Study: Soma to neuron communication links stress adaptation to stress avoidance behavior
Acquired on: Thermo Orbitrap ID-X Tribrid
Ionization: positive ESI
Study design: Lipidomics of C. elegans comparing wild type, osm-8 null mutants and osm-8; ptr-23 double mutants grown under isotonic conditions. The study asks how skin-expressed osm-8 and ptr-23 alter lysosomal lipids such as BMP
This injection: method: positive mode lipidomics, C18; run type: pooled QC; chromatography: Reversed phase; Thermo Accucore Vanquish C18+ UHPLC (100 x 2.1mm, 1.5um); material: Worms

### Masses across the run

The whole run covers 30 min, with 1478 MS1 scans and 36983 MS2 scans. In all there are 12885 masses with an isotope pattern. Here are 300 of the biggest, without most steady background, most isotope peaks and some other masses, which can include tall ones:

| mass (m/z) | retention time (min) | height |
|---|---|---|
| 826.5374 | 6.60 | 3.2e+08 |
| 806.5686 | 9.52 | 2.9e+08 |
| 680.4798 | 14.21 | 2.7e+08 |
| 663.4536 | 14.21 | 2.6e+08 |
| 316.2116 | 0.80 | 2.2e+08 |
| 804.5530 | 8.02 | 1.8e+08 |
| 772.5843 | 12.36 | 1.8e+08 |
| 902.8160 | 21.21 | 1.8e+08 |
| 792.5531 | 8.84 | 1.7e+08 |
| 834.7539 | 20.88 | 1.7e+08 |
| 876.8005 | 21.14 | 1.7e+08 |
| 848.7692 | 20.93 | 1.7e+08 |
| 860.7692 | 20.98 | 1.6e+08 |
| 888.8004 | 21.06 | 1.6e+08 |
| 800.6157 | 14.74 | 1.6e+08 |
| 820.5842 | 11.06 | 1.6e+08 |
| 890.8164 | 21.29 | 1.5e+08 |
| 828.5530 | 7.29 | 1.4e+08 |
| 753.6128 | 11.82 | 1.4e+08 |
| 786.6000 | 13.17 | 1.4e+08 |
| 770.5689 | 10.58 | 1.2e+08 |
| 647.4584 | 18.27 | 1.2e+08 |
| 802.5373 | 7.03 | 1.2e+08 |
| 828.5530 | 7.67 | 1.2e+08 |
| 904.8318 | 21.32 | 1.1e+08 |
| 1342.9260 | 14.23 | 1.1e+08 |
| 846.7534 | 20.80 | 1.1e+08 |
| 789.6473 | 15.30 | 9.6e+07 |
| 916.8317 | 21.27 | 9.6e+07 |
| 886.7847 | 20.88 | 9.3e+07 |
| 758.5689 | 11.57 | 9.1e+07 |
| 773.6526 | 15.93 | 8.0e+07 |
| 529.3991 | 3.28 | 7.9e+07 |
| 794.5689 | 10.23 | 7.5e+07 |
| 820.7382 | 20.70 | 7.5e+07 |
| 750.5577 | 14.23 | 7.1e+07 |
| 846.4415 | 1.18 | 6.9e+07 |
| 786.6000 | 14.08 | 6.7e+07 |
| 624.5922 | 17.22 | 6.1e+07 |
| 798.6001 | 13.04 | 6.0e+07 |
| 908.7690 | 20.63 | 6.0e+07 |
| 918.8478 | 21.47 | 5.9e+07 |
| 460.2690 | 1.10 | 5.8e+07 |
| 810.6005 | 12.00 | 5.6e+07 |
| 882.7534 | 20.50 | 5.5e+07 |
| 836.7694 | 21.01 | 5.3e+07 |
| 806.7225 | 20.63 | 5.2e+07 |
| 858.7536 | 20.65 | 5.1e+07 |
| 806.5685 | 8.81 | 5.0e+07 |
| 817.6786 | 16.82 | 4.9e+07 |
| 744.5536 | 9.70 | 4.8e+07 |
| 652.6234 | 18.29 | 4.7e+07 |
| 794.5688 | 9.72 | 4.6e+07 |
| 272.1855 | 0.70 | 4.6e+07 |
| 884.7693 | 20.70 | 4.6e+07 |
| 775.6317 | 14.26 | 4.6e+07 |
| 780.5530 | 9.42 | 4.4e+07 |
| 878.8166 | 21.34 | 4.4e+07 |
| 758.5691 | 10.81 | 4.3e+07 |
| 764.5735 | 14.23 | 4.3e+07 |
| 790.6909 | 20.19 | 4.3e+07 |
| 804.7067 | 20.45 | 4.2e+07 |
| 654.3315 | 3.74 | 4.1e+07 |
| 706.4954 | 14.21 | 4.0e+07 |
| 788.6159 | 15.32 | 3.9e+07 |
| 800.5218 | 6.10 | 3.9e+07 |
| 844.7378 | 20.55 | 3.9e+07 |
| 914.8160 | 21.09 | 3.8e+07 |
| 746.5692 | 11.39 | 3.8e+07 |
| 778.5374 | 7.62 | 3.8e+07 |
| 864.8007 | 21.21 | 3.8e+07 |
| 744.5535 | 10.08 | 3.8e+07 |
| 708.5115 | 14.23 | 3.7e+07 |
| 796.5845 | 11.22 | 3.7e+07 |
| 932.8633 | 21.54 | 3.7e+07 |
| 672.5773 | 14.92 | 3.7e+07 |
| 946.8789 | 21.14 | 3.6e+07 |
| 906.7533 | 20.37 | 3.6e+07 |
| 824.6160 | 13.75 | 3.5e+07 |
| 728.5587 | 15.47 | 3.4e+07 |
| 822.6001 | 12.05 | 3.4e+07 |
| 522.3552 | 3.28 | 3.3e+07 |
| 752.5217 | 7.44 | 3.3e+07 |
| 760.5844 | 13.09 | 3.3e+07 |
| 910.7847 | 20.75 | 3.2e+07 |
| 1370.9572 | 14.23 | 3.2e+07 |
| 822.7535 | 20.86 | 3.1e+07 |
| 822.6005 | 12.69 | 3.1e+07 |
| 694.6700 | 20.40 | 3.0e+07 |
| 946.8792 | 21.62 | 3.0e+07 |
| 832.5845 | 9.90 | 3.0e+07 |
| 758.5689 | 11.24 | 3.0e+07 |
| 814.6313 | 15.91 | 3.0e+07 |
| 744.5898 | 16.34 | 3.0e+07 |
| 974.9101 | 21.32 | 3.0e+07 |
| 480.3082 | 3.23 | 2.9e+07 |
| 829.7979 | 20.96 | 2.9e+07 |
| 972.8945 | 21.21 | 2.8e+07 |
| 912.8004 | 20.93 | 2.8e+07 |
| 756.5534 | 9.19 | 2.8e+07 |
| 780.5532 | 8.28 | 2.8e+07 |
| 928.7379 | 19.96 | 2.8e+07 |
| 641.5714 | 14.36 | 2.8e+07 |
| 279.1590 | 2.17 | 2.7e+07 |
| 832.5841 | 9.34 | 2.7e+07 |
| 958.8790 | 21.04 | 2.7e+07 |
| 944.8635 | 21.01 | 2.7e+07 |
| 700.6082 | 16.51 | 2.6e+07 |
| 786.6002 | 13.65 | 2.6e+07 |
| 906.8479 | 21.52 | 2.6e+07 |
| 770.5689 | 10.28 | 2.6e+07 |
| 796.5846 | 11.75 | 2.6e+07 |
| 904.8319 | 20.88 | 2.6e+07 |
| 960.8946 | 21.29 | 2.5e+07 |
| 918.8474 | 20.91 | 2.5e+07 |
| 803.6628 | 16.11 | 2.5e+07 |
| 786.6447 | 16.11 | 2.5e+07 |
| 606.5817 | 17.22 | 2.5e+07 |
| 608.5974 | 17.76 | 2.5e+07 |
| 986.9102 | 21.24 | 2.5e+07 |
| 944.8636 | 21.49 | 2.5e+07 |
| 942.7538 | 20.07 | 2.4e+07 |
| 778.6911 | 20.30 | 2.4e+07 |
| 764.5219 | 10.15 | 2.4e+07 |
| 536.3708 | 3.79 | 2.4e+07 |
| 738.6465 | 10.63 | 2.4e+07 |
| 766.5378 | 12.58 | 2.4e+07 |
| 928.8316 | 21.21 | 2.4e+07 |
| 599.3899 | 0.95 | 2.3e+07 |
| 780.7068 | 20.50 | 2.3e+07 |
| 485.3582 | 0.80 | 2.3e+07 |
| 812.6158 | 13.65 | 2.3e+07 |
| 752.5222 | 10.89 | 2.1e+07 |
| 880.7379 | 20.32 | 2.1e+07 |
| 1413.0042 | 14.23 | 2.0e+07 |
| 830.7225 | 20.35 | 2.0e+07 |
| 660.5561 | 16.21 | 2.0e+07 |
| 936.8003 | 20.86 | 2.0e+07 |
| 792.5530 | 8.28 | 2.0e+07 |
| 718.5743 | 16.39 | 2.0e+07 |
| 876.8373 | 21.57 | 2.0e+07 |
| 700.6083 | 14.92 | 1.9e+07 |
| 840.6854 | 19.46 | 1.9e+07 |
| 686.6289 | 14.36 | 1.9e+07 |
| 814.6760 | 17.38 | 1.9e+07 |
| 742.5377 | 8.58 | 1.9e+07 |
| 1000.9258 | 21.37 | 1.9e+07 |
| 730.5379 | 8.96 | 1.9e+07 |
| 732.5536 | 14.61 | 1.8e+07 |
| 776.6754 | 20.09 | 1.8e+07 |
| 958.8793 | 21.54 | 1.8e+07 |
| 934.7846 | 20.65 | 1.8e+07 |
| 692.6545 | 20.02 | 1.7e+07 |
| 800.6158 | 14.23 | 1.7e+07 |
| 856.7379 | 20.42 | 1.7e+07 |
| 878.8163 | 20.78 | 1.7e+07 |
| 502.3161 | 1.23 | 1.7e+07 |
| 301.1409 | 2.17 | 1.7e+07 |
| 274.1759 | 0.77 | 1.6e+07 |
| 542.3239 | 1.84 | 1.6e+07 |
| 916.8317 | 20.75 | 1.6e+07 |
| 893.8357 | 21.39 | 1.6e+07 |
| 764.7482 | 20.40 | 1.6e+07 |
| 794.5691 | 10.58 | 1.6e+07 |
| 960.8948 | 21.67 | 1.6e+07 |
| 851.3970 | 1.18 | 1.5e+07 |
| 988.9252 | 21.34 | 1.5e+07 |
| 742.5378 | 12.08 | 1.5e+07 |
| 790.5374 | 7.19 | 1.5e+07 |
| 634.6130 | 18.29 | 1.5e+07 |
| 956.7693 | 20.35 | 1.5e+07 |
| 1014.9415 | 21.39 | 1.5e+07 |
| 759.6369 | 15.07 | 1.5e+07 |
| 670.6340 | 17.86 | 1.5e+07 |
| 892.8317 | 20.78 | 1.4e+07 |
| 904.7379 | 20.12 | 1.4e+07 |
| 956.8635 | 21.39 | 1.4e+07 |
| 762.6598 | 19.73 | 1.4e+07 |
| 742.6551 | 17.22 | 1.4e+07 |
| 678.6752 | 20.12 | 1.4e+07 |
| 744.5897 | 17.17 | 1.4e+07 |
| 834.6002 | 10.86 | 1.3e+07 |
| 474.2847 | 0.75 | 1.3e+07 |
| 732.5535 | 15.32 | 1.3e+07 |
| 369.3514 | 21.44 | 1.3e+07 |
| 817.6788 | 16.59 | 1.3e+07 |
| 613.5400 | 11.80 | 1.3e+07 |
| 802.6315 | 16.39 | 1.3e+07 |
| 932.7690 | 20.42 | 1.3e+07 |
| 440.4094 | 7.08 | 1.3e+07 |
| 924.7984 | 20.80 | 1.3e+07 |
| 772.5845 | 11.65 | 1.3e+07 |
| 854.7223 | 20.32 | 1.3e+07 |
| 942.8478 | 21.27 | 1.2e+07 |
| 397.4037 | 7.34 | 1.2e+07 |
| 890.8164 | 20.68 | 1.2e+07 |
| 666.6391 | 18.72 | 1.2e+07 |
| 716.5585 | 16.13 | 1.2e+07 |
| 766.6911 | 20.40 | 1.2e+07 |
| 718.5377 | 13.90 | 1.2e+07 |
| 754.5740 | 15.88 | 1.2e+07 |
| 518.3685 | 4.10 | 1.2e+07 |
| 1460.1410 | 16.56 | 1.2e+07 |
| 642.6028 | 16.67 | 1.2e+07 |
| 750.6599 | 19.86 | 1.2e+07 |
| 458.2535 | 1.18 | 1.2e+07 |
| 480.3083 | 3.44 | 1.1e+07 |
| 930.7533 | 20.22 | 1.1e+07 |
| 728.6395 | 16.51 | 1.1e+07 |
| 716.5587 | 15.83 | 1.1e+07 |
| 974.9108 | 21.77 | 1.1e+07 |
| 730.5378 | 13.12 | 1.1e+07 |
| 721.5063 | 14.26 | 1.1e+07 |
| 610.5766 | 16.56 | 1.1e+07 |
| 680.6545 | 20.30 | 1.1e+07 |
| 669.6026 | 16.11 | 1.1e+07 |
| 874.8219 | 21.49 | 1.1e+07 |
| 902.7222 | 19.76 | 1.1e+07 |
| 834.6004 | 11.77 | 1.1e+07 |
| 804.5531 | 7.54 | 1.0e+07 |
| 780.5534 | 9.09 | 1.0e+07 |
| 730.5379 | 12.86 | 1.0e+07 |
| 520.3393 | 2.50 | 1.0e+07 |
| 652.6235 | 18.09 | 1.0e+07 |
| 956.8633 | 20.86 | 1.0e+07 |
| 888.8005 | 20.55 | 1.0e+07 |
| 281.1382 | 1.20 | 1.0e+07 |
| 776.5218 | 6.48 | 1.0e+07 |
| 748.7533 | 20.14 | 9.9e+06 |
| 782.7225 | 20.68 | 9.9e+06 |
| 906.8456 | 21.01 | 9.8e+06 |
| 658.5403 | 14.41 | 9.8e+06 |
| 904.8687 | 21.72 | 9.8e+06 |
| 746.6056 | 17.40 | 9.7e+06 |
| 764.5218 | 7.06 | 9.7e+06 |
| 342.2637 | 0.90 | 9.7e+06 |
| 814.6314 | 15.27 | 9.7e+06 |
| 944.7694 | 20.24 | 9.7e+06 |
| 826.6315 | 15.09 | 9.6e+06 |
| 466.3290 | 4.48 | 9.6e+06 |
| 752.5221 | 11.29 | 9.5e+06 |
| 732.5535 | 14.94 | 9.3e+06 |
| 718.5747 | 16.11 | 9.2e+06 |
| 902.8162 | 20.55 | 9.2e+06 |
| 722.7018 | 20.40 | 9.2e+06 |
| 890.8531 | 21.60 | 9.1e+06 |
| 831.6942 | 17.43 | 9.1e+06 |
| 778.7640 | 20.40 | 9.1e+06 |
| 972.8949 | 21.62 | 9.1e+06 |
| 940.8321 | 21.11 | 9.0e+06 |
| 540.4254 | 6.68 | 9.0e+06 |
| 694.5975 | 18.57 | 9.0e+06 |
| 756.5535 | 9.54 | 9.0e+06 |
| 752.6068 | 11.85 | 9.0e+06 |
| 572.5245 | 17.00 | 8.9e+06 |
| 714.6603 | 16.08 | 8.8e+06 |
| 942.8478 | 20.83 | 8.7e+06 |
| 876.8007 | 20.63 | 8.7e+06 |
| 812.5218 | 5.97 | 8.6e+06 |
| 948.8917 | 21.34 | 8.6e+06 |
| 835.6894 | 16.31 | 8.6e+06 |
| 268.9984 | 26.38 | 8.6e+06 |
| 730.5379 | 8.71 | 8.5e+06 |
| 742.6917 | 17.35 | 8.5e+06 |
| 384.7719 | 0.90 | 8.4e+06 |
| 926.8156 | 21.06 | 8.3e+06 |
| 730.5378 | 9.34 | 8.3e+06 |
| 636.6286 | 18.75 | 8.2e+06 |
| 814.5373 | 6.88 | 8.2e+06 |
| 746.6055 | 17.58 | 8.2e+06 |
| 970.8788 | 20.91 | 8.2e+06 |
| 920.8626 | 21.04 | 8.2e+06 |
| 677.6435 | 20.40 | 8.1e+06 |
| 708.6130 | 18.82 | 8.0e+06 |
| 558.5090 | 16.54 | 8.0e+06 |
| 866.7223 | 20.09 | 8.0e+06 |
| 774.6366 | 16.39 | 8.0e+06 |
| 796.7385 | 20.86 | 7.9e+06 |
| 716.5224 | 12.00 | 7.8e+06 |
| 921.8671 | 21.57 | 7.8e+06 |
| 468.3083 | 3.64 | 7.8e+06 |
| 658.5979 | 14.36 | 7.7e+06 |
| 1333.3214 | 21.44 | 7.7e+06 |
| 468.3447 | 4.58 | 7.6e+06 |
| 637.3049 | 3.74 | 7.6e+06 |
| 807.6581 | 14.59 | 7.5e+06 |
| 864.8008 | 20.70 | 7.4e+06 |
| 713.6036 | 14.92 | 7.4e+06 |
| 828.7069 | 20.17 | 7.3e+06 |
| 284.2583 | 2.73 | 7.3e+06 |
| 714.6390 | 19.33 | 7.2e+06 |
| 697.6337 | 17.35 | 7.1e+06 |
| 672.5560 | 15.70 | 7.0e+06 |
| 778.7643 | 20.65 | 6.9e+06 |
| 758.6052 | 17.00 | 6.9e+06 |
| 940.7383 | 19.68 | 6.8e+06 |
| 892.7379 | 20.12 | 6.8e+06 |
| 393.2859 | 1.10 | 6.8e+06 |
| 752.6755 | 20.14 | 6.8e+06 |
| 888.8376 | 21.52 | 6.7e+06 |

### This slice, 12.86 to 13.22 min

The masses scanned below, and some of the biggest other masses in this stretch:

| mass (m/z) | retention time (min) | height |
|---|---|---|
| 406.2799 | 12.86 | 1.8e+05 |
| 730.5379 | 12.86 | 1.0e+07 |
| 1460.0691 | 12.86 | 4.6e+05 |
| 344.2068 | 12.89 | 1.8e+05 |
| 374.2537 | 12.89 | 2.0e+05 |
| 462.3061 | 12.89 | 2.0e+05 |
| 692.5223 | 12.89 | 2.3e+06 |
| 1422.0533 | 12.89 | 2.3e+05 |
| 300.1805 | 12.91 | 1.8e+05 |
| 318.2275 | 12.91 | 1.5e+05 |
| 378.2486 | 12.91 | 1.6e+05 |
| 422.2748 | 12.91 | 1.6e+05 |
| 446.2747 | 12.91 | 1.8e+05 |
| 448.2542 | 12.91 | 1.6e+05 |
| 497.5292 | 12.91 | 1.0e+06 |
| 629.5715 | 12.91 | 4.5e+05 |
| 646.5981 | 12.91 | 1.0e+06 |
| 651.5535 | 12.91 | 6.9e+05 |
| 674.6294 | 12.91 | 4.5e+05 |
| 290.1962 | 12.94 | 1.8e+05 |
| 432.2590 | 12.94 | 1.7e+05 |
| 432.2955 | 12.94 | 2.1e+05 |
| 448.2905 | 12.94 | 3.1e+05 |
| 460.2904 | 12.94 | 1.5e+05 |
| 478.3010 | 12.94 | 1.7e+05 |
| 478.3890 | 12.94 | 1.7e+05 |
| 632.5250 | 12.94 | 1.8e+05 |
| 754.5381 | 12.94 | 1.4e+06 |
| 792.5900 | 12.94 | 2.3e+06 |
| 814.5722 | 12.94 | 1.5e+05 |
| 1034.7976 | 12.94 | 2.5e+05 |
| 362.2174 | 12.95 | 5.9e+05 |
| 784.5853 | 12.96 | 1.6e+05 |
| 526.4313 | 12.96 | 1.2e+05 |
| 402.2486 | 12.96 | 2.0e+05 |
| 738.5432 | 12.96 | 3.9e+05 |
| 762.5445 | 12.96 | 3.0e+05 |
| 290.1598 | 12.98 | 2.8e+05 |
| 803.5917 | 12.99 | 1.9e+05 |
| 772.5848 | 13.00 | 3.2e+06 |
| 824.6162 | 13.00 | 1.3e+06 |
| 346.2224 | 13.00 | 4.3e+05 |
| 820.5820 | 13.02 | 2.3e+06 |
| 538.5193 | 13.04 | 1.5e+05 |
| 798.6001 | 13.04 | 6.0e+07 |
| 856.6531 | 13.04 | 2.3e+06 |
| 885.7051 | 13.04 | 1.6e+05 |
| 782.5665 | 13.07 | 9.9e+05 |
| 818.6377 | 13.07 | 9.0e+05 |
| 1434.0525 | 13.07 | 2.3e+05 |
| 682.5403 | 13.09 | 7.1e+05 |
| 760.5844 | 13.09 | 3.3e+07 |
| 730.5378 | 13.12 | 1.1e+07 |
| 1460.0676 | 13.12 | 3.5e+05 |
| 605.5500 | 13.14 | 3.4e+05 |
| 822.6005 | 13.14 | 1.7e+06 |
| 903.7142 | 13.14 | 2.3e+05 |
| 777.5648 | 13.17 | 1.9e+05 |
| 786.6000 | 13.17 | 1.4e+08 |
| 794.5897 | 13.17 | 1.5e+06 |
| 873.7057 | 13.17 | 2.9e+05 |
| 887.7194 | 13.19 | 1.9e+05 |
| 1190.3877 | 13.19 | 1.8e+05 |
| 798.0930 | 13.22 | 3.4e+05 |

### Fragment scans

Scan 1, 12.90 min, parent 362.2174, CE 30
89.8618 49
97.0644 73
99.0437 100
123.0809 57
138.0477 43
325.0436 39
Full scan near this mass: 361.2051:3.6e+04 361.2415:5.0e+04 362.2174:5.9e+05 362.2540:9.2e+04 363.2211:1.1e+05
Tentative composition C17H32NO7+. A better scan would help confirm this.
Chance of each structure for C17H28O7 [M+NH4]+:
  [6-oxo-6-(2-prop-2-enoyloxyethoxy)hexyl] 6-hydroxyhexanoate, C=CC(=O)OCCOC(=O)CCCCCOC(=O)CCCCCO 0.35
  something else 0.65

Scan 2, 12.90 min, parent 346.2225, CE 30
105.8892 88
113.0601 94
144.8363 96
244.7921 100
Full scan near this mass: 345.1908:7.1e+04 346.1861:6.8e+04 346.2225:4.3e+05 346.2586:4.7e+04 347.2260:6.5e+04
Tentative composition C17H32NO6+. A better scan would help confirm this. Some main peaks are unassigned, so the spectrum may be mixed.

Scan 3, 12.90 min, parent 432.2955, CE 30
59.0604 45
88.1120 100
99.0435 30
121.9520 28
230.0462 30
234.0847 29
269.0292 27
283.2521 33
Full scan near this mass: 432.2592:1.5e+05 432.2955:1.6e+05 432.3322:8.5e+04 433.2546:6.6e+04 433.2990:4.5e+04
Tentative composition C22H42NO7+. A better scan would help confirm this. The spectrum may be mixed.

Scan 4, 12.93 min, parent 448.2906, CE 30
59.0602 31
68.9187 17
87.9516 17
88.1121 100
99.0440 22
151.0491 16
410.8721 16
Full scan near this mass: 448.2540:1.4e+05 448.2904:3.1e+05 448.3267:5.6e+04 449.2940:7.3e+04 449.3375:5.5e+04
Low-mass fragments fit 99.0440 C5H7O2+, 88.1121 C5H14N+, 59.0602 C2H7N2+.

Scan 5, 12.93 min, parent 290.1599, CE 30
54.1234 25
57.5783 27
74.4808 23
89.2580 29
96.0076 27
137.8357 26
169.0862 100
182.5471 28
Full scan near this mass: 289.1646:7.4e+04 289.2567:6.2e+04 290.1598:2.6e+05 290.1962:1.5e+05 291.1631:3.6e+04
Tentative composition C13H24NO6+. Some main peaks are unassigned, so the spectrum may be mixed.

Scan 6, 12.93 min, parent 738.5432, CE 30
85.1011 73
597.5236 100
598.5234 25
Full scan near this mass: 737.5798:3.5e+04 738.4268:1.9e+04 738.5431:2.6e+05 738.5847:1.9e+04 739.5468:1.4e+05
Neutral losses: C2H8NO4P to 597.5236. Tentative composition C42H77NO7P+. Class: Glycerophospholipids. A better scan would help confirm this.

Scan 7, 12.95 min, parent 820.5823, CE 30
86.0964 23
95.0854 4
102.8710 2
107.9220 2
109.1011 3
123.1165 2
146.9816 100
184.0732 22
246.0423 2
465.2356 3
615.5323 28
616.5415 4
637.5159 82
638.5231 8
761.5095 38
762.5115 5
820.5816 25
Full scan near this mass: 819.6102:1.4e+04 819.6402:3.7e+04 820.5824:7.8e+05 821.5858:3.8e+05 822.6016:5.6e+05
Tentative composition C45H84NNaO8P+.

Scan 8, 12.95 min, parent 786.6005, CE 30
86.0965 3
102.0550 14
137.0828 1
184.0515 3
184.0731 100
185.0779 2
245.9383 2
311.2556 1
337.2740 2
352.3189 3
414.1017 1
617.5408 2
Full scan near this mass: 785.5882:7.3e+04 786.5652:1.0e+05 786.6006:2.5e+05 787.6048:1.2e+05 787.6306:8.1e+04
Fragments are those of a phosphatidylcholine. Mass fits PC 36:2, C44H84NO8P, as [M+H]+.

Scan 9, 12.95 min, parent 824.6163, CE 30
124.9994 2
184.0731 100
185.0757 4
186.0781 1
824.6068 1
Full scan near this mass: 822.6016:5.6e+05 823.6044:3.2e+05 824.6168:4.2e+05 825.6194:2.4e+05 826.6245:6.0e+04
Likely formula C47H86NO8P ([M+H]+, ion C47H87NO8P+). Class: Glycerophospholipids.

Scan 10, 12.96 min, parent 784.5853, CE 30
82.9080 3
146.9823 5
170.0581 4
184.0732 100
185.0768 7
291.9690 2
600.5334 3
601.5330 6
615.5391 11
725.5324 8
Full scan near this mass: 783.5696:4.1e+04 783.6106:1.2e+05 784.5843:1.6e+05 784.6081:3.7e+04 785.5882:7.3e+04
Lipid PC 36:3 (C44H82NO8P, [M+H]+); chains and positions are not fixed.

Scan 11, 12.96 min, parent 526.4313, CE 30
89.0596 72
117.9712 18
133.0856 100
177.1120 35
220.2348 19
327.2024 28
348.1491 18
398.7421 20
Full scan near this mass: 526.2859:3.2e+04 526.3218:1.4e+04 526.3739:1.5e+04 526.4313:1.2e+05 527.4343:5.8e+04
Likely formula C27H56O8 ([M+NH4]+, ion C27H60NO8+). Class: Organooxygen compounds.
Chance of each structure for C27H56O8 [M+NH4]+:
  CCCCCCCCCCCCCOCCOCCOCCOCCOCCOCCOCCO 0.19
  CCCCCCCCCCCC(C)OCCOCCOCCOCCOCCOCCOCCO (in silico) 0.10
  something else 0.71

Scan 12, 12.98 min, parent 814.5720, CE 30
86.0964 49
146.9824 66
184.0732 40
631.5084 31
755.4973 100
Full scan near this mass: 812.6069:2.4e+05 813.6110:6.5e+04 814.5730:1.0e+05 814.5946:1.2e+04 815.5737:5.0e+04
Lipid PC O-38:6 (C46H82NO7P, [M+Na]+); chains and positions are not fixed.

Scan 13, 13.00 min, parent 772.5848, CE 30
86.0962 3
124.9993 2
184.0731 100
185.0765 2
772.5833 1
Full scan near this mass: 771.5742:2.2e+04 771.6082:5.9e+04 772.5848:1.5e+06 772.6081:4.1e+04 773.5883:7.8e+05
Likely formula C43H82NO8P ([M+H]+, ion C43H83NO8P+). Class: Glycerophospholipids.

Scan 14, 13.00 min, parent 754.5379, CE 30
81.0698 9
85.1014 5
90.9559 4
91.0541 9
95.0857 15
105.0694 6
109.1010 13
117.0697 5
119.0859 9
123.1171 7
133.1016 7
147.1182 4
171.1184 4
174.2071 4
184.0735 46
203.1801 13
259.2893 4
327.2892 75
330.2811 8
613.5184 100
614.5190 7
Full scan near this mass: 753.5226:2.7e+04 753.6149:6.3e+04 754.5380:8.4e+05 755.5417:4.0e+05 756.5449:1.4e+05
Ion formula C42H77NO8P+; adduct and structure open. Class: Glycerophospholipids.

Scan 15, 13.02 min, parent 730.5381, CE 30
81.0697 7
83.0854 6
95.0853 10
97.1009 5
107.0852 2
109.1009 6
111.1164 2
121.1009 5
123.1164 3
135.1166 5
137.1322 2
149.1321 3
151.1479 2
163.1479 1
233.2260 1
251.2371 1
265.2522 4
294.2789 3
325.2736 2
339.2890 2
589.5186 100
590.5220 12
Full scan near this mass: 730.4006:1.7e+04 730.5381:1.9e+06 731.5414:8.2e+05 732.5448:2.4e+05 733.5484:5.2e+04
Fragments are those of a phosphatidylethanolamine. Mass fits PE 35:2, C40H76NO8P, as [M+H]+.

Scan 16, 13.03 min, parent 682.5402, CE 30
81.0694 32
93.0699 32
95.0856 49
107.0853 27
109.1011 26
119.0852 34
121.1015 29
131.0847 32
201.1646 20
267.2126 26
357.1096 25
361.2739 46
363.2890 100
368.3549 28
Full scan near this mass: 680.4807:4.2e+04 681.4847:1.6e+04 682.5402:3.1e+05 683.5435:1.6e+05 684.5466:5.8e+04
Tentative composition C43H72NO5+.

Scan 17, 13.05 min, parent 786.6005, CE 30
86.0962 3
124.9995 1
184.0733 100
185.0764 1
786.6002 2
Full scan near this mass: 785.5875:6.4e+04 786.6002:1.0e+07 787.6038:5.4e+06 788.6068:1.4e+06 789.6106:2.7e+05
Ion formula C44H85NO8P+; adduct and structure open. Class: Glycerophospholipids.

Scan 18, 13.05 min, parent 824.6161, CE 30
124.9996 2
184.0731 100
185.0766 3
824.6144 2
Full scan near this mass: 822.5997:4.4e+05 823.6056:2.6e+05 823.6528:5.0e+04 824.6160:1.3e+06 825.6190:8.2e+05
Likely formula C47H86NO8P ([M+H]+, ion C47H87NO8P+). Class: Glycerophospholipids.

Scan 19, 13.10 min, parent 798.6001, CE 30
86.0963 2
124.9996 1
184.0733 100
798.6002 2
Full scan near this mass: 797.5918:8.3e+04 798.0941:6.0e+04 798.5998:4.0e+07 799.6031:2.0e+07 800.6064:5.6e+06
Tentative composition C45H85NO8P+.

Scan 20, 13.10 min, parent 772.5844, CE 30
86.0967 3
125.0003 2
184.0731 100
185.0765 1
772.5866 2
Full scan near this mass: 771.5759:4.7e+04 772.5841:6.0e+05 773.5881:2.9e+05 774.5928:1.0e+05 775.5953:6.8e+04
Likely formula C43H82NO8P ([M+H]+, ion C43H83NO8P+). Class: Glycerophospholipids.

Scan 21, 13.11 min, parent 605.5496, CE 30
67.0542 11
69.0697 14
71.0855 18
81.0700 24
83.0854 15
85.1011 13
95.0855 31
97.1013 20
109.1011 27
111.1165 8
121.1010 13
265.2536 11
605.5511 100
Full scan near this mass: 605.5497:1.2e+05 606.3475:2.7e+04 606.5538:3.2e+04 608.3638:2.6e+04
Tentative composition C39H73O4+. Class: Glycerolipids.

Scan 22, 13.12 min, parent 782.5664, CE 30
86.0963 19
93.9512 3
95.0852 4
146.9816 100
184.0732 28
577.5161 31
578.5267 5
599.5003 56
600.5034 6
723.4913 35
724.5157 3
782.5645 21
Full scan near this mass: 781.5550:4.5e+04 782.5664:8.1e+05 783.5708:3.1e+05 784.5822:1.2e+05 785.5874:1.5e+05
Lipid PC 34:1 (C42H82NO8P, [M+Na]+); chains and positions are not fixed.

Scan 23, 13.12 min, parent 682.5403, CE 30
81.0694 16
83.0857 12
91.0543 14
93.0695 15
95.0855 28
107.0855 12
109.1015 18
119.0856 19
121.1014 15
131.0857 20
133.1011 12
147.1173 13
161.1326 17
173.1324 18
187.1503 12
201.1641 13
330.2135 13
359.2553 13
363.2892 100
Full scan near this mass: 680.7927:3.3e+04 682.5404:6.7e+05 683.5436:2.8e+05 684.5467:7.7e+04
Tentative composition C43H72NO5+.

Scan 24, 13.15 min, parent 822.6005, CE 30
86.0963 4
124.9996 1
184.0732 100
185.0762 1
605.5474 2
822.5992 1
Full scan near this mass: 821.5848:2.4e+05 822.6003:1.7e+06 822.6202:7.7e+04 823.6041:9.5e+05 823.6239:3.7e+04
Ion formula C47H85NO8P+; adduct and structure open. Class: Glycerophospholipids.

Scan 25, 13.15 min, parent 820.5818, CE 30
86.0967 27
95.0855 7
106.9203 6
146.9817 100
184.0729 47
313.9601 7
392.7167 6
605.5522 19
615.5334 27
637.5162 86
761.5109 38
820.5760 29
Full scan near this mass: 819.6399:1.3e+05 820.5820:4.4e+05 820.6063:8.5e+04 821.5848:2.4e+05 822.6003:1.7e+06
Tentative composition C45H84NNaO8P+.

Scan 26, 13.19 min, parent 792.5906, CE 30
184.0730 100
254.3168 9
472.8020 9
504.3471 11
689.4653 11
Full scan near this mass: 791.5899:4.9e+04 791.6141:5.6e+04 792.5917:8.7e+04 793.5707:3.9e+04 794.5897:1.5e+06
This mass peaks at the same time as that of scan 12, and the two masses fit one molecule, C46H82NO7P, as [M+Na]+ there and [M+H]+ here. Level 3: PC O-38:6 | C46H82NO7P | [M+H]+.

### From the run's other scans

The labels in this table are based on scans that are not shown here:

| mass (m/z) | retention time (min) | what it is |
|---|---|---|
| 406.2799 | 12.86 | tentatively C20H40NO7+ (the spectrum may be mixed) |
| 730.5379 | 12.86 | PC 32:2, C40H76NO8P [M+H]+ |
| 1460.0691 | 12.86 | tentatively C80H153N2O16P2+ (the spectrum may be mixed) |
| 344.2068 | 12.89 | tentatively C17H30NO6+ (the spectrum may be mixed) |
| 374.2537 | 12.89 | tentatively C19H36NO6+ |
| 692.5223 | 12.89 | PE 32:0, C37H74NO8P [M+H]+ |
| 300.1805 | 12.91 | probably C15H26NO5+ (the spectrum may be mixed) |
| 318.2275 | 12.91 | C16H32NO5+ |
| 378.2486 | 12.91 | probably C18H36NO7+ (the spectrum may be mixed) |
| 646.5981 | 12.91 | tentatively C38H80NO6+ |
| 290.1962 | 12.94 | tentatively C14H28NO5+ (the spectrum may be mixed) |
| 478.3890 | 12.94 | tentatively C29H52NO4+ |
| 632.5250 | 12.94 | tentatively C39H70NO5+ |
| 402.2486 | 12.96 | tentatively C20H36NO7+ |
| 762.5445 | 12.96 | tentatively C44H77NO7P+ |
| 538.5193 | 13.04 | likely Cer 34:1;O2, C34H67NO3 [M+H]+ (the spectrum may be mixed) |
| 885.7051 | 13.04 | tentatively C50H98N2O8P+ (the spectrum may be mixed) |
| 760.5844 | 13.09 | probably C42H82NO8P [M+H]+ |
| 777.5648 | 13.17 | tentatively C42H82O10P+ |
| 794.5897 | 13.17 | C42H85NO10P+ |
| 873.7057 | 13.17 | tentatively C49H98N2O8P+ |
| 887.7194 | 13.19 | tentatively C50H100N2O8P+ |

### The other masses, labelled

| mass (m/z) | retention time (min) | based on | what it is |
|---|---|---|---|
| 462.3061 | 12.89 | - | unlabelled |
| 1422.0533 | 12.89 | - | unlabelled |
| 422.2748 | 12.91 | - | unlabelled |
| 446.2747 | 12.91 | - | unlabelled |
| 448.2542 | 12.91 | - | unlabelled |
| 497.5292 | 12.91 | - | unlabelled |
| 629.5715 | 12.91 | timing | probably [M+H]+ of the molecule that gives 646.5981 (tentatively C38H76O6) |
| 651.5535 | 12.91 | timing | probably [M+Na]+ of the molecule that gives 646.5981 (tentatively C38H76O6) |
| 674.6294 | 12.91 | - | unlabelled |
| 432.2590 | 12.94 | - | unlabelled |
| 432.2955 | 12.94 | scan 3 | tentatively C22H42NO7+ (the spectrum may be mixed) |
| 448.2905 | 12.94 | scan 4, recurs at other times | unlabelled (perhaps background, or a peak's tail) |
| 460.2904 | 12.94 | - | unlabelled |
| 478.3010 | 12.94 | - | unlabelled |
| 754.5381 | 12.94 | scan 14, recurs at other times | C42H77NO8P+ (perhaps background, or a peak's tail) |
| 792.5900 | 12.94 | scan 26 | PC O-38:6, C46H82NO7P [M+H]+ |
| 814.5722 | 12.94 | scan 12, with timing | probably [M+Na]+ of the molecule that gives 792.5900 (PC O-38:6) |
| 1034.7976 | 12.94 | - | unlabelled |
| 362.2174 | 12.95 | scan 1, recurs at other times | tentatively C17H32NO7+ (perhaps background, or a peak's tail) |
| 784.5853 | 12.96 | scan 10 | PC 36:3, C44H82NO8P [M+H]+ |
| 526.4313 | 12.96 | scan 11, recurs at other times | probably C27H56O8 [M+NH4]+ (perhaps background, or a peak's tail) |
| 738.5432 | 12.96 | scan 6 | tentatively C42H77NO7P+ |
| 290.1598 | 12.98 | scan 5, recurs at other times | tentatively C13H24NO6+ (the spectrum may be mixed) (perhaps background, or a peak's tail) |
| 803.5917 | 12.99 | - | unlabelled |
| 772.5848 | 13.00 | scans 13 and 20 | probably C43H82NO8P [M+H]+ |
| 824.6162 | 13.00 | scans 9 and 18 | probably C47H86NO8P [M+H]+ |
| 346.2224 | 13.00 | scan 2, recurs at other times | tentatively C17H32NO6+ (the spectrum may be mixed) (perhaps background, or a peak's tail) |
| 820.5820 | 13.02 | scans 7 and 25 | tentatively C45H84NNaO8P+ |
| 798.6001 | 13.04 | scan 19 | tentatively C45H85NO8P+ |
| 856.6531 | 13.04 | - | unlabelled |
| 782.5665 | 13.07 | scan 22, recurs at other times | PC 34:1, C42H82NO8P [M+Na]+ (perhaps background, or a peak's tail) |
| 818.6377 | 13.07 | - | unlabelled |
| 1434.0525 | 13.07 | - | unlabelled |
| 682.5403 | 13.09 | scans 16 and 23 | tentatively C43H72NO5+ |
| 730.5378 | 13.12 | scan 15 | PE 35:2, C40H76NO8P [M+H]+ |
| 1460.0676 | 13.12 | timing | probably [2M+H]+ of the molecule that gives 730.5378 (PE 35:2) |
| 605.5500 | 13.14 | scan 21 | tentatively C39H73O4+ |
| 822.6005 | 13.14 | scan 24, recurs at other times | C47H85NO8P+ (perhaps background, or a peak's tail) |
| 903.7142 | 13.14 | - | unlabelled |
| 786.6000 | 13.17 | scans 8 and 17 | PC 36:2, C44H84NO8P [M+H]+ |
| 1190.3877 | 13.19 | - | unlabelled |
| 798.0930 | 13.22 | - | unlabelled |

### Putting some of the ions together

- At 12.91 min, 3 masses probably come from one molecule, C38H76O6: 646.5981 [M+NH4]+, 629.5715 [M+H]+ and 651.5535 [M+Na]+.
- At 12.94 min, 2 masses probably come from one molecule, PC O-38:6 (C46H82NO7P): 792.5900 [M+H]+ and 814.5722 [M+Na]+.
- At 13.12 min, 2 masses probably come from one molecule, PE 35:2 (C40H76NO8P): 730.5378 [M+H]+ and 1460.0676 [2M+H]+.